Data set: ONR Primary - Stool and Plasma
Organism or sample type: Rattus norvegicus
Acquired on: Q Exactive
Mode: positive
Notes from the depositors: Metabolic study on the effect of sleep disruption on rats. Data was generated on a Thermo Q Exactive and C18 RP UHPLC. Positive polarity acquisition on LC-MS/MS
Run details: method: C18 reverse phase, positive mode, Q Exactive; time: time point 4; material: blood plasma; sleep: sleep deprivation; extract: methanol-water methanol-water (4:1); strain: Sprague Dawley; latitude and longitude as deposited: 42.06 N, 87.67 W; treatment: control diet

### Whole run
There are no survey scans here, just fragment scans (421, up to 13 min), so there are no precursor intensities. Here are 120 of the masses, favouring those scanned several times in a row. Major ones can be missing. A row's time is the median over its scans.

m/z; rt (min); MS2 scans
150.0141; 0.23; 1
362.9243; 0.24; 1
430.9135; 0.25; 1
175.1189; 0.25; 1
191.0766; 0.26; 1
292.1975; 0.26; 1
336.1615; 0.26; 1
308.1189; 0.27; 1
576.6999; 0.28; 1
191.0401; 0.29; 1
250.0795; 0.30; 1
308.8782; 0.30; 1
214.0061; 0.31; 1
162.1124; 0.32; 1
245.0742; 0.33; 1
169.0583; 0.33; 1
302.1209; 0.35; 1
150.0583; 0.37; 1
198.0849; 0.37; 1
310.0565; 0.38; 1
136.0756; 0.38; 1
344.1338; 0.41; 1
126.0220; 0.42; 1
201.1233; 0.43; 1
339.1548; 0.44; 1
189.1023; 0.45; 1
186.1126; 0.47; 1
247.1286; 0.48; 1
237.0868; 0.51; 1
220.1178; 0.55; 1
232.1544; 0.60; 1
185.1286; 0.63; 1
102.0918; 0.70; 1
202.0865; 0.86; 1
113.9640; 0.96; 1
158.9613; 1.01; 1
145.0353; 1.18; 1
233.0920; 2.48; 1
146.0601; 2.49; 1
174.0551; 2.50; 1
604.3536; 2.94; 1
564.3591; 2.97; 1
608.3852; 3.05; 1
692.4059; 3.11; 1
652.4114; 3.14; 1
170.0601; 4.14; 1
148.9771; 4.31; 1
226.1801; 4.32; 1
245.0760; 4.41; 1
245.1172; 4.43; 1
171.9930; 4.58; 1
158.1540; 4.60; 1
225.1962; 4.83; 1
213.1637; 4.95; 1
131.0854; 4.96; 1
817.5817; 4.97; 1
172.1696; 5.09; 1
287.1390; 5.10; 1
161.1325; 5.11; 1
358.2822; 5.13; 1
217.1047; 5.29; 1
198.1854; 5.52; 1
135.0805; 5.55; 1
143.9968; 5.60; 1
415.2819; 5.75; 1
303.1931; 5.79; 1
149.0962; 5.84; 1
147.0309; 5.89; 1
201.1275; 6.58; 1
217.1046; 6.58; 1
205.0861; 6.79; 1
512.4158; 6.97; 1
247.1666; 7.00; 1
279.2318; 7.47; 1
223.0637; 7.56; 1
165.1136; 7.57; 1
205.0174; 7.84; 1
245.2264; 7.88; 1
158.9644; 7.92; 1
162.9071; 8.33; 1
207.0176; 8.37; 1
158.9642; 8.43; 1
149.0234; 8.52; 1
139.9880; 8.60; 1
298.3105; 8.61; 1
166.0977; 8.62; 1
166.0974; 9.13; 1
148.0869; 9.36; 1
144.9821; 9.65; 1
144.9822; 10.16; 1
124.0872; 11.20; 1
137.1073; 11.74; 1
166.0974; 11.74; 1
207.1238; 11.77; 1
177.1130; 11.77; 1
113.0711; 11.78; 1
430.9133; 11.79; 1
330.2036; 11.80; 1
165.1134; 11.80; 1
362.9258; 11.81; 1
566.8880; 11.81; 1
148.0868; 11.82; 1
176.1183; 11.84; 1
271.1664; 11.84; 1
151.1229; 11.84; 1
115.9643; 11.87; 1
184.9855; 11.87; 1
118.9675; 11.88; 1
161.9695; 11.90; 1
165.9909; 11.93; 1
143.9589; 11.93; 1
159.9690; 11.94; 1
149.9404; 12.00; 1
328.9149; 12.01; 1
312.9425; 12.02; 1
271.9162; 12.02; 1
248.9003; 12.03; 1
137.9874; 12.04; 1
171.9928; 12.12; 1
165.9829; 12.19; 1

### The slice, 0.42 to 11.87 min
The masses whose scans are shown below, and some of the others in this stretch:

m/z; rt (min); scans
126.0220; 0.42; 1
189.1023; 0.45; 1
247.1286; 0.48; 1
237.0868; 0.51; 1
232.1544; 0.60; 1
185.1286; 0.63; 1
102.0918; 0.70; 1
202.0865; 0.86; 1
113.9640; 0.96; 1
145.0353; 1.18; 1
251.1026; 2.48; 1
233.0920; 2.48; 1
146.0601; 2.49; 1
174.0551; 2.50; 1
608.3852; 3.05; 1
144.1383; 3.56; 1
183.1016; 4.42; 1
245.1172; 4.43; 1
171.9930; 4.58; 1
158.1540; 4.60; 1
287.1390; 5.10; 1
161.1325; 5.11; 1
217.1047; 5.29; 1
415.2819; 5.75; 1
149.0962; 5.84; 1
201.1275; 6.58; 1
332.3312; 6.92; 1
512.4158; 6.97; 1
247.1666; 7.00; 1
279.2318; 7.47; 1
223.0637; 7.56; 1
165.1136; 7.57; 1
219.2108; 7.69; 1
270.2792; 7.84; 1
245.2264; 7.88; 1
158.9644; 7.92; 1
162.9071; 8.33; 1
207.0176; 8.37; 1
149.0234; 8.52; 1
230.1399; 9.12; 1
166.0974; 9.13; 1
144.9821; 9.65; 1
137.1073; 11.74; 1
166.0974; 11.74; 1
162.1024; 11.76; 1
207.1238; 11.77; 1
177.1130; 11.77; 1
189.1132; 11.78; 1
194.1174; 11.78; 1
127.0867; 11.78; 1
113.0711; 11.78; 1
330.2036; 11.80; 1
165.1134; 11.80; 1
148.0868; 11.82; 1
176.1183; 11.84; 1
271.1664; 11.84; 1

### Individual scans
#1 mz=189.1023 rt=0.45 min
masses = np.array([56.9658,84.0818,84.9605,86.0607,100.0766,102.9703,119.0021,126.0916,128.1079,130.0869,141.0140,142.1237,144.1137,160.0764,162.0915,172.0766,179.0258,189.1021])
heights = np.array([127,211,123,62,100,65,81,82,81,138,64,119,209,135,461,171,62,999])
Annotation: Best ion formula, uncertain: C11H13N2O+.

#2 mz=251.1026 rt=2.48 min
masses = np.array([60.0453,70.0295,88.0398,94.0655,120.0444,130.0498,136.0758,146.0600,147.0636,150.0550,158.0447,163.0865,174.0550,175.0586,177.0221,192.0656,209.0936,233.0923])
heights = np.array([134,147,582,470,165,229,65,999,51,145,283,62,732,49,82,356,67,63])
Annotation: Level 2: C12H14N2O4 | [M+H]+ | N(C(C)=O)C(CC(=O)c1ccccc1N)C(=O)O No standard was run, so an isomer is possible.
Peaks:
- 60.0453 = C2H6NO+
- 70.0295 = C3H4NO+
- 88.0398 = C3H6NO2+
- 94.0655 = C6H8N+ from *c1ccccc1N
- 120.0444 = C7H6NO+ from *C(=O)c1ccccc1N
- 130.0498 = C5H8NO3+ from *CC(NC(C)=O)C(=O)O
- 136.0758 = C8H10NO+ from *CC(=O)c1ccccc1N
- 146.0600 = C9H8NO+
- 150.0550 = C8H8NO2+
- 158.0447 = C6H8NO4+ from *C(=O)CC(NC(C)=O)C(=O)O
- 163.0865 = C9H11N2O+
- 174.0550 = C10H8NO2+
- 192.0656 = C10H10NO3+ from *C(CC(=O)c1ccccc1N)C(=O)O
- 233.0923 = C12H13N2O3+

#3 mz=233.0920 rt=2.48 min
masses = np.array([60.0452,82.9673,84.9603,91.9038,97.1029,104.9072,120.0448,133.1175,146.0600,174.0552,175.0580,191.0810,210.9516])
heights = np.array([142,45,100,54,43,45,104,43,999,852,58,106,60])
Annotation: Comes out with scan 2, and together they fit one molecule, C12H14N2O4, as [M+H]+ there and [M+H-H2O]+ here. The ion is then C12H13N2O3+.
Peaks:
- 60.0452 = C2H6NO+
- 120.0448 = C7H6NO+
- 146.0600 = C9H8NO+
- 174.0552 = C10H8NO2+
- 191.0810 = C10H11N2O2+
Ranked candidates:
- 0.16 CC(=O)NC1CC(=O)c2ccccc2NC1=O as [M+H]+ (in silico)
- 0.05 CC(=O)NC(=O)Cc1c[nH]c2ccc(O)cc12 as [M+H]+ (in silico)
- 0.04 2-acetamido-4-(2-aminophenyl)-4-oxobutanoic acid, CC(=O)NC(CC(=O)c1ccccc1N)C(=O)O as [M+H-H2O]+
- 0.75 something else

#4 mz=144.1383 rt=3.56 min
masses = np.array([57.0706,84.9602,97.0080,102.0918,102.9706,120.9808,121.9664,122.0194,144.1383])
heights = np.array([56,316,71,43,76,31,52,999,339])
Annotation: The ion is C8H18NO+. Much of the strong signal is not assigned to this ion.

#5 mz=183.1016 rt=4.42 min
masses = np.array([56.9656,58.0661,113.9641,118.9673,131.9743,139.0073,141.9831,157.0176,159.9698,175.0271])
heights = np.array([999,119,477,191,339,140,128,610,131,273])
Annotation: Best ion formula, uncertain: C10H15O3+. Another ion of the same compound would help confirm this. Much of the strong signal is not assigned to this ion.

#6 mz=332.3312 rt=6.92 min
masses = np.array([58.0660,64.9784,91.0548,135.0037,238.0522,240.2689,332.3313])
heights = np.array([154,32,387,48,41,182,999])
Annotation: [M]+ of C23H42N: Benzyl-dimethyl-tetradecylammonium, CCCCCCCCCCCCCC[N+](C)(C)Cc1ccccc1, or an isomer much like it.
Peaks:
- 58.0660 = C3H8N+
- 91.0548 = C7H7+
- 240.2689 = C16H34N+
- 332.3313 = C23H42N+ (precursor)

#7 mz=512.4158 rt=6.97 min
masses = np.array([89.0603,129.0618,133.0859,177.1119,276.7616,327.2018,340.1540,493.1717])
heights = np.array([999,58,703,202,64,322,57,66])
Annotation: Likely formula C26H54O8 ([M+NH4]+, ion C26H58NO8+).
Peaks:
- 89.0603 = C4H9O2+
- 133.0859 = C6H13O3+
- 177.1119 = C8H17O4+
- 327.2018 = C14H31O8+

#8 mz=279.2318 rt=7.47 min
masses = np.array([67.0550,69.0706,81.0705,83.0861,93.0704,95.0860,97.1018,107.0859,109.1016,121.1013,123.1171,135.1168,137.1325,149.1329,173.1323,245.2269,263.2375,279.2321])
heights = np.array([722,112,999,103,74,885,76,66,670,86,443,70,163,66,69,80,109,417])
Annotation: The ion is C18H31O2+.
Peaks:
- 67.0550 = C5H7+
- 69.0706 = C5H9+
- 81.0705 = C6H9+
- 83.0861 = C6H11+
- 93.0704 = C7H9+
- 95.0860 = C7H11+
- 97.1018 = C7H13+
- 107.0859 = C8H11+
- 109.1016 = C8H13+
- 121.1013 = C9H13+
- 123.1171 = C9H15+
- 135.1168 = C10H15+
- 137.1325 = C10H17+
- 149.1329 = C11H17+
- 279.2321 = C18H31O2+ (precursor)

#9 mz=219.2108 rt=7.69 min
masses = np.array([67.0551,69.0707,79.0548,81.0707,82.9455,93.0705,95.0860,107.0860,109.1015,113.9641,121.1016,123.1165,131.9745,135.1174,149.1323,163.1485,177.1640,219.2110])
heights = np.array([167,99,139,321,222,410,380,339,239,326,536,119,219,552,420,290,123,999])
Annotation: The ion is C16H27+.
Peaks:
- 67.0551 = C5H7+
- 69.0707 = C5H9+
- 79.0548 = C6H7+
- 81.0707 = C6H9+
- 93.0705 = C7H9+
- 95.0860 = C7H11+
- 107.0860 = C8H11+
- 109.1015 = C8H13+
- 121.1016 = C9H13+
- 123.1165 = C9H15+
- 135.1174 = C10H15+
- 149.1323 = C11H17+
- 163.1485 = C12H19+
- 177.1640 = C13H21+
- 219.2110 = C16H27+ (precursor)

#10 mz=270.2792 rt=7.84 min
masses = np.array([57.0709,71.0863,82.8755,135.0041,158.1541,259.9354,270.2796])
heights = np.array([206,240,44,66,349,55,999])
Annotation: Likely formula C17H35NO ([M+H]+, ion C17H36NO+).
Peaks:
- 57.0709 = C4H9+
- 71.0863 = C5H11+
- 158.1541 = C9H20NO+
- 270.2796 = C17H36NO+ (precursor)
Ranked candidates for C17H35NO [M+H]+:
- 0.24 N,N-bis(2-ethylhexyl)formamide, CCCCC(CC)CN(C=O)CC(CC)CCCC
- 0.06 N-octylnonanamide, CCCCCCCCNC(=O)CCCCCCCC
- 0.04 N,N-dioctylformamide, CCCCCCCCN(C=O)CCCCCCCC
- 0.66 something else

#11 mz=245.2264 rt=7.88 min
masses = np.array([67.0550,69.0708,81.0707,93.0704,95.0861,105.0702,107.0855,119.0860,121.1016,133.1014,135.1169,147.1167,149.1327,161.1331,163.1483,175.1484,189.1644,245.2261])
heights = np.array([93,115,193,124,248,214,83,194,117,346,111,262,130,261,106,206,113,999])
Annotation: The ion is C18H29+.
Peaks:
- 67.0550 = C5H7+
- 69.0708 = C5H9+
- 81.0707 = C6H9+
- 93.0704 = C7H9+
- 95.0861 = C7H11+
- 105.0702 = C8H9+
- 107.0855 = C8H11+
- 119.0860 = C9H11+
- 121.1016 = C9H13+
- 133.1014 = C10H13+
- 135.1169 = C10H15+
- 147.1167 = C11H15+
- 149.1327 = C11H17+
- 161.1331 = C12H17+
- 163.1483 = C12H19+
- 175.1484 = C13H19+
- 189.1644 = C14H21+
- 245.2261 = C18H29+ (precursor)

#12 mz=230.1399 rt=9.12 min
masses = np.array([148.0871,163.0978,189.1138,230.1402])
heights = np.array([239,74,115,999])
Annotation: The ion is C12H16N5+.
Peaks:
- 148.0871 = C8H10N3+
- 163.0978 = C8H11N4+
- 189.1138 = C10H13N4+
- 230.1402 = C12H16N5+ (precursor)

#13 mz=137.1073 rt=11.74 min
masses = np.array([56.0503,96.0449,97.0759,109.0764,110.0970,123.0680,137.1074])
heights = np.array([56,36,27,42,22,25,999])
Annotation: The ion is C8H13N2+.
Peaks:
- 56.0503 = C3H6N+
- 97.0759 = C5H9N2+
- 109.0764 = C6H9N2+
- 110.0970 = C7H12N+
- 137.1074 = C8H13N2+ (precursor)

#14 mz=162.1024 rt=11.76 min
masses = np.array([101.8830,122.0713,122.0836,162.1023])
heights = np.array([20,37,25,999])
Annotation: Likely formula C9H11N3 ([M+H]+, ion C9H12N3+).
Peaks:
- 122.0713 = C6H8N3+
- 122.0836 = C7H10N2+•
- 162.1023 = C9H12N3+ (precursor)

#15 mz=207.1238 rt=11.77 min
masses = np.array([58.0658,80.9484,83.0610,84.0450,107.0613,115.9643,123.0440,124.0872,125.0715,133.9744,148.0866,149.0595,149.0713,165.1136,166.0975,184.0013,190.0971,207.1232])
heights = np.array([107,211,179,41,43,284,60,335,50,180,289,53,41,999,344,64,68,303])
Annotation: The ion is C10H15N4O+.
Peaks:
- 58.0658 = C3H8N+
- 83.0610 = C4H7N2+
- 84.0450 = C4H6NO+
- 107.0613 = C6H7N2+
- 124.0872 = C6H10N3+
- 125.0715 = C6H9N2O+
- 148.0866 = C8H10N3+
- 149.0713 = C8H9N2O+
- 165.1136 = C8H13N4+
- 166.0975 = C8H12N3O+
- 190.0971 = C10H12N3O+
- 207.1232 = C10H15N4O+ (precursor)

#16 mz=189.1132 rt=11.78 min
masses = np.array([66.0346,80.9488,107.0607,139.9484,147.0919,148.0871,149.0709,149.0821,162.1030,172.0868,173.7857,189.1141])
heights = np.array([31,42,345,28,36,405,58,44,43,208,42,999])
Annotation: The ion is C10H13N4+.
Peaks:
- 66.0346 = C4H4N+
- 107.0607 = C6H7N2+
- 147.0919 = C9H11N2+
- 148.0871 = C8H10N3+
- 149.0821 = C7H9N4+
- 162.1030 = C9H12N3+
- 172.0868 = C10H10N3+
- 189.1141 = C10H13N4+ (precursor)

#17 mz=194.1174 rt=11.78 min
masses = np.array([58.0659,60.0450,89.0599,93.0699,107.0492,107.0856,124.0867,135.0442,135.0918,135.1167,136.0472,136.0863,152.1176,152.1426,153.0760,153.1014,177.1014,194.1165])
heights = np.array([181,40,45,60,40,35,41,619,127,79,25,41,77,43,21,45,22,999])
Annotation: The ion is C11H16NO2+.
Peaks:
- 58.0659 = C3H8N+
- 60.0450 = C2H6NO+
- 93.0699 = C7H9+
- 107.0492 = C7H7O+
- 107.0856 = C8H11+
- 135.0442 = C8H7O2+
- 135.1167 = C10H15+
- 194.1165 = C11H16NO2+ (precursor)
Ranked candidates for C11H16NO2 [M]+:
- 0.38 (4-carboxyphenyl)methyl-trimethylazanium, C[N+](C)(C)Cc1ccc(C(=O)O)cc1
- 0.62 something else

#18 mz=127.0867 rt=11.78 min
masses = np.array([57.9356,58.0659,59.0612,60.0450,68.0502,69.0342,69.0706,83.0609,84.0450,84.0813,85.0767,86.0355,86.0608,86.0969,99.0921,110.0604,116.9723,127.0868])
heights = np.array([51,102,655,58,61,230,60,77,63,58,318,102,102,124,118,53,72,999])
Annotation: Likely formula C6H10N2O ([M+H]+, ion C6H11N2O+).
Peaks:
- 58.0659 = C3H8N+
- 59.0612 = C2H7N2+
- 60.0450 = C2H6NO+
- 68.0502 = C4H6N+
- 69.0342 = C4H5O+
- 69.0706 = C5H9+
- 83.0609 = C4H7N2+
- 84.0450 = C4H6NO+
- 84.0813 = C5H10N+
- 85.0767 = C4H9N2+
- 86.0608 = C4H8NO+
- 99.0921 = C5H11N2+
- 110.0604 = C6H8NO+
- 127.0868 = C6H11N2O+ (precursor)
Ranked candidates for C6H10N2O [M+H]+:
- 0.45 2,4-dimethyl-4,5-dihydro-1H-pyrimidin-6-one, CC1=NC(C)CC(=O)N1
- 0.06 2-methyl-1,4,5,6-tetrahydro-1,3-diazepin-7-one, CC1=NCCCC(=O)N1
- 0.49 something else

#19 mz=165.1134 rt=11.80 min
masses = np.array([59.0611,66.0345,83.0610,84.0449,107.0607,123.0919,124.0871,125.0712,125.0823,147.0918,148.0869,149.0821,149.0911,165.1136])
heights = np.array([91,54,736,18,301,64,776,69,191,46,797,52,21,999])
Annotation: The ion is C8H13N4+.
Peaks:
- 59.0611 = C2H7N2+
- 66.0345 = C4H4N+
- 83.0610 = C4H7N2+
- 107.0607 = C6H7N2+
- 123.0919 = C7H11N2+
- 124.0871 = C6H10N3+
- 125.0823 = C5H9N4+
- 148.0869 = C8H10N3+
- 149.0821 = C7H9N4+
- 165.1136 = C8H13N4+ (precursor)

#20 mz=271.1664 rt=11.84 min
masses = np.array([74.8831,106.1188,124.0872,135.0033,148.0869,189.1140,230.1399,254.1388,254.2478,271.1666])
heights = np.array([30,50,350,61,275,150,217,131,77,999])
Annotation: Best ion formula, uncertain: C14H19N6+.
Peaks:
- 124.0872 = C6H10N3+
- 148.0869 = C8H10N3+
- 189.1140 = C10H13N4+
- 230.1399 = C12H16N5+
- 271.1666 = C14H19N6+ (precursor)

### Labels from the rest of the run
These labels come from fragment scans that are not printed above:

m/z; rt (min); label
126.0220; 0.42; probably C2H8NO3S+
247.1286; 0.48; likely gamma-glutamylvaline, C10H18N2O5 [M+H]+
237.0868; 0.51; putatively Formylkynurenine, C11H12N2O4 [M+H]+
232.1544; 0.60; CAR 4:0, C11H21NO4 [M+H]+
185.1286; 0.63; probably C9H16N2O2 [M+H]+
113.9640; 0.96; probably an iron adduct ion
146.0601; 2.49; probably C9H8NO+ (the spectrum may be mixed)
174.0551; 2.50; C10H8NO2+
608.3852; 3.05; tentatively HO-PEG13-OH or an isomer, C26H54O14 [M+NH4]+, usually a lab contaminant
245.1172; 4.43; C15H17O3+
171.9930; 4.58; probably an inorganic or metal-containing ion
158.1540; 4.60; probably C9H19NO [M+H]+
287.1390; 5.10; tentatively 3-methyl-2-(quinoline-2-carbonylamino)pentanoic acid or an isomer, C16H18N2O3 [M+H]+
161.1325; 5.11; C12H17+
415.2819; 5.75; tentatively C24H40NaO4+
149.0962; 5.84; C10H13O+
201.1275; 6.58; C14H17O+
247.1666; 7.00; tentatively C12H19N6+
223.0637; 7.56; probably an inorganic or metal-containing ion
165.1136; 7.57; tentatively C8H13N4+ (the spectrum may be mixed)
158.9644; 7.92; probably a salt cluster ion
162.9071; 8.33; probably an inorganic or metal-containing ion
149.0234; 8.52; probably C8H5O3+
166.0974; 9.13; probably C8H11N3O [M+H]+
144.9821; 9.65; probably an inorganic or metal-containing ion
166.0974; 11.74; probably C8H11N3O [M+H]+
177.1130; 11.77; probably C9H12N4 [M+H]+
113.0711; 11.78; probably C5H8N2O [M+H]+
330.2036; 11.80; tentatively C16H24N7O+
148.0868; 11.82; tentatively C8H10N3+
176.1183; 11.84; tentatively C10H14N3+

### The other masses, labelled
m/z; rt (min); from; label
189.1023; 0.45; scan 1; tentatively C11H13N2O+
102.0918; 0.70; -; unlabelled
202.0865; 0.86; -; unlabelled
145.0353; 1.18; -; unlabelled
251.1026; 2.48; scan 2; putatively CC(=O)NC(CC(=O)c1ccccc1N)C(=O)O, C12H14N2O4 [M+H]+
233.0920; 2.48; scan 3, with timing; probably [M+H-H2O]+ of the molecule that gives 251.1026 (putatively CC(=O)NC(CC(=O)c1ccccc1N)C(=O)O)
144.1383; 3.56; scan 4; probably C8H18NO+ (the spectrum may be mixed)
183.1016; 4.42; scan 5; tentatively C10H15O3+ (the spectrum may be mixed)
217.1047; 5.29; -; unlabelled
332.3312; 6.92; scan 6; Benzyl-dimethyl-tetradecylammonium or an isomer, C23H42N [M]+, usually a lab contaminant
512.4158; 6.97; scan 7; probably C26H54O8 [M+NH4]+
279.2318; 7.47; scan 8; C18H31O2+
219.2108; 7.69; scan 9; C16H27+
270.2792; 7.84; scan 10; probably C17H35NO [M+H]+
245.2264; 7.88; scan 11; C18H29+
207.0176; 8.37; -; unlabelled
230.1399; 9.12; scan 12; C12H16N5+
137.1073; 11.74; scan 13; C8H13N2+
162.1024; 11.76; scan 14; probably C9H11N3 [M+H]+
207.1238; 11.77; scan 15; C10H15N4O+
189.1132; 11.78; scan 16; C10H13N4+
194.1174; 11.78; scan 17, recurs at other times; C11H16NO2+ (perhaps background, or a peak's tail)
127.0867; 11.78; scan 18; probably C6H10N2O [M+H]+
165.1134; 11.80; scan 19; C8H13N4+
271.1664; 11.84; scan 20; tentatively C14H19N6+

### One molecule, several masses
- At 2.48 min, 2 masses probably come from one molecule, putatively CC(=O)NC(CC(=O)c1ccccc1N)C(=O)O (C12H14N2O4): 251.1026 [M+H]+ and 233.0920 [M+H-H2O]+.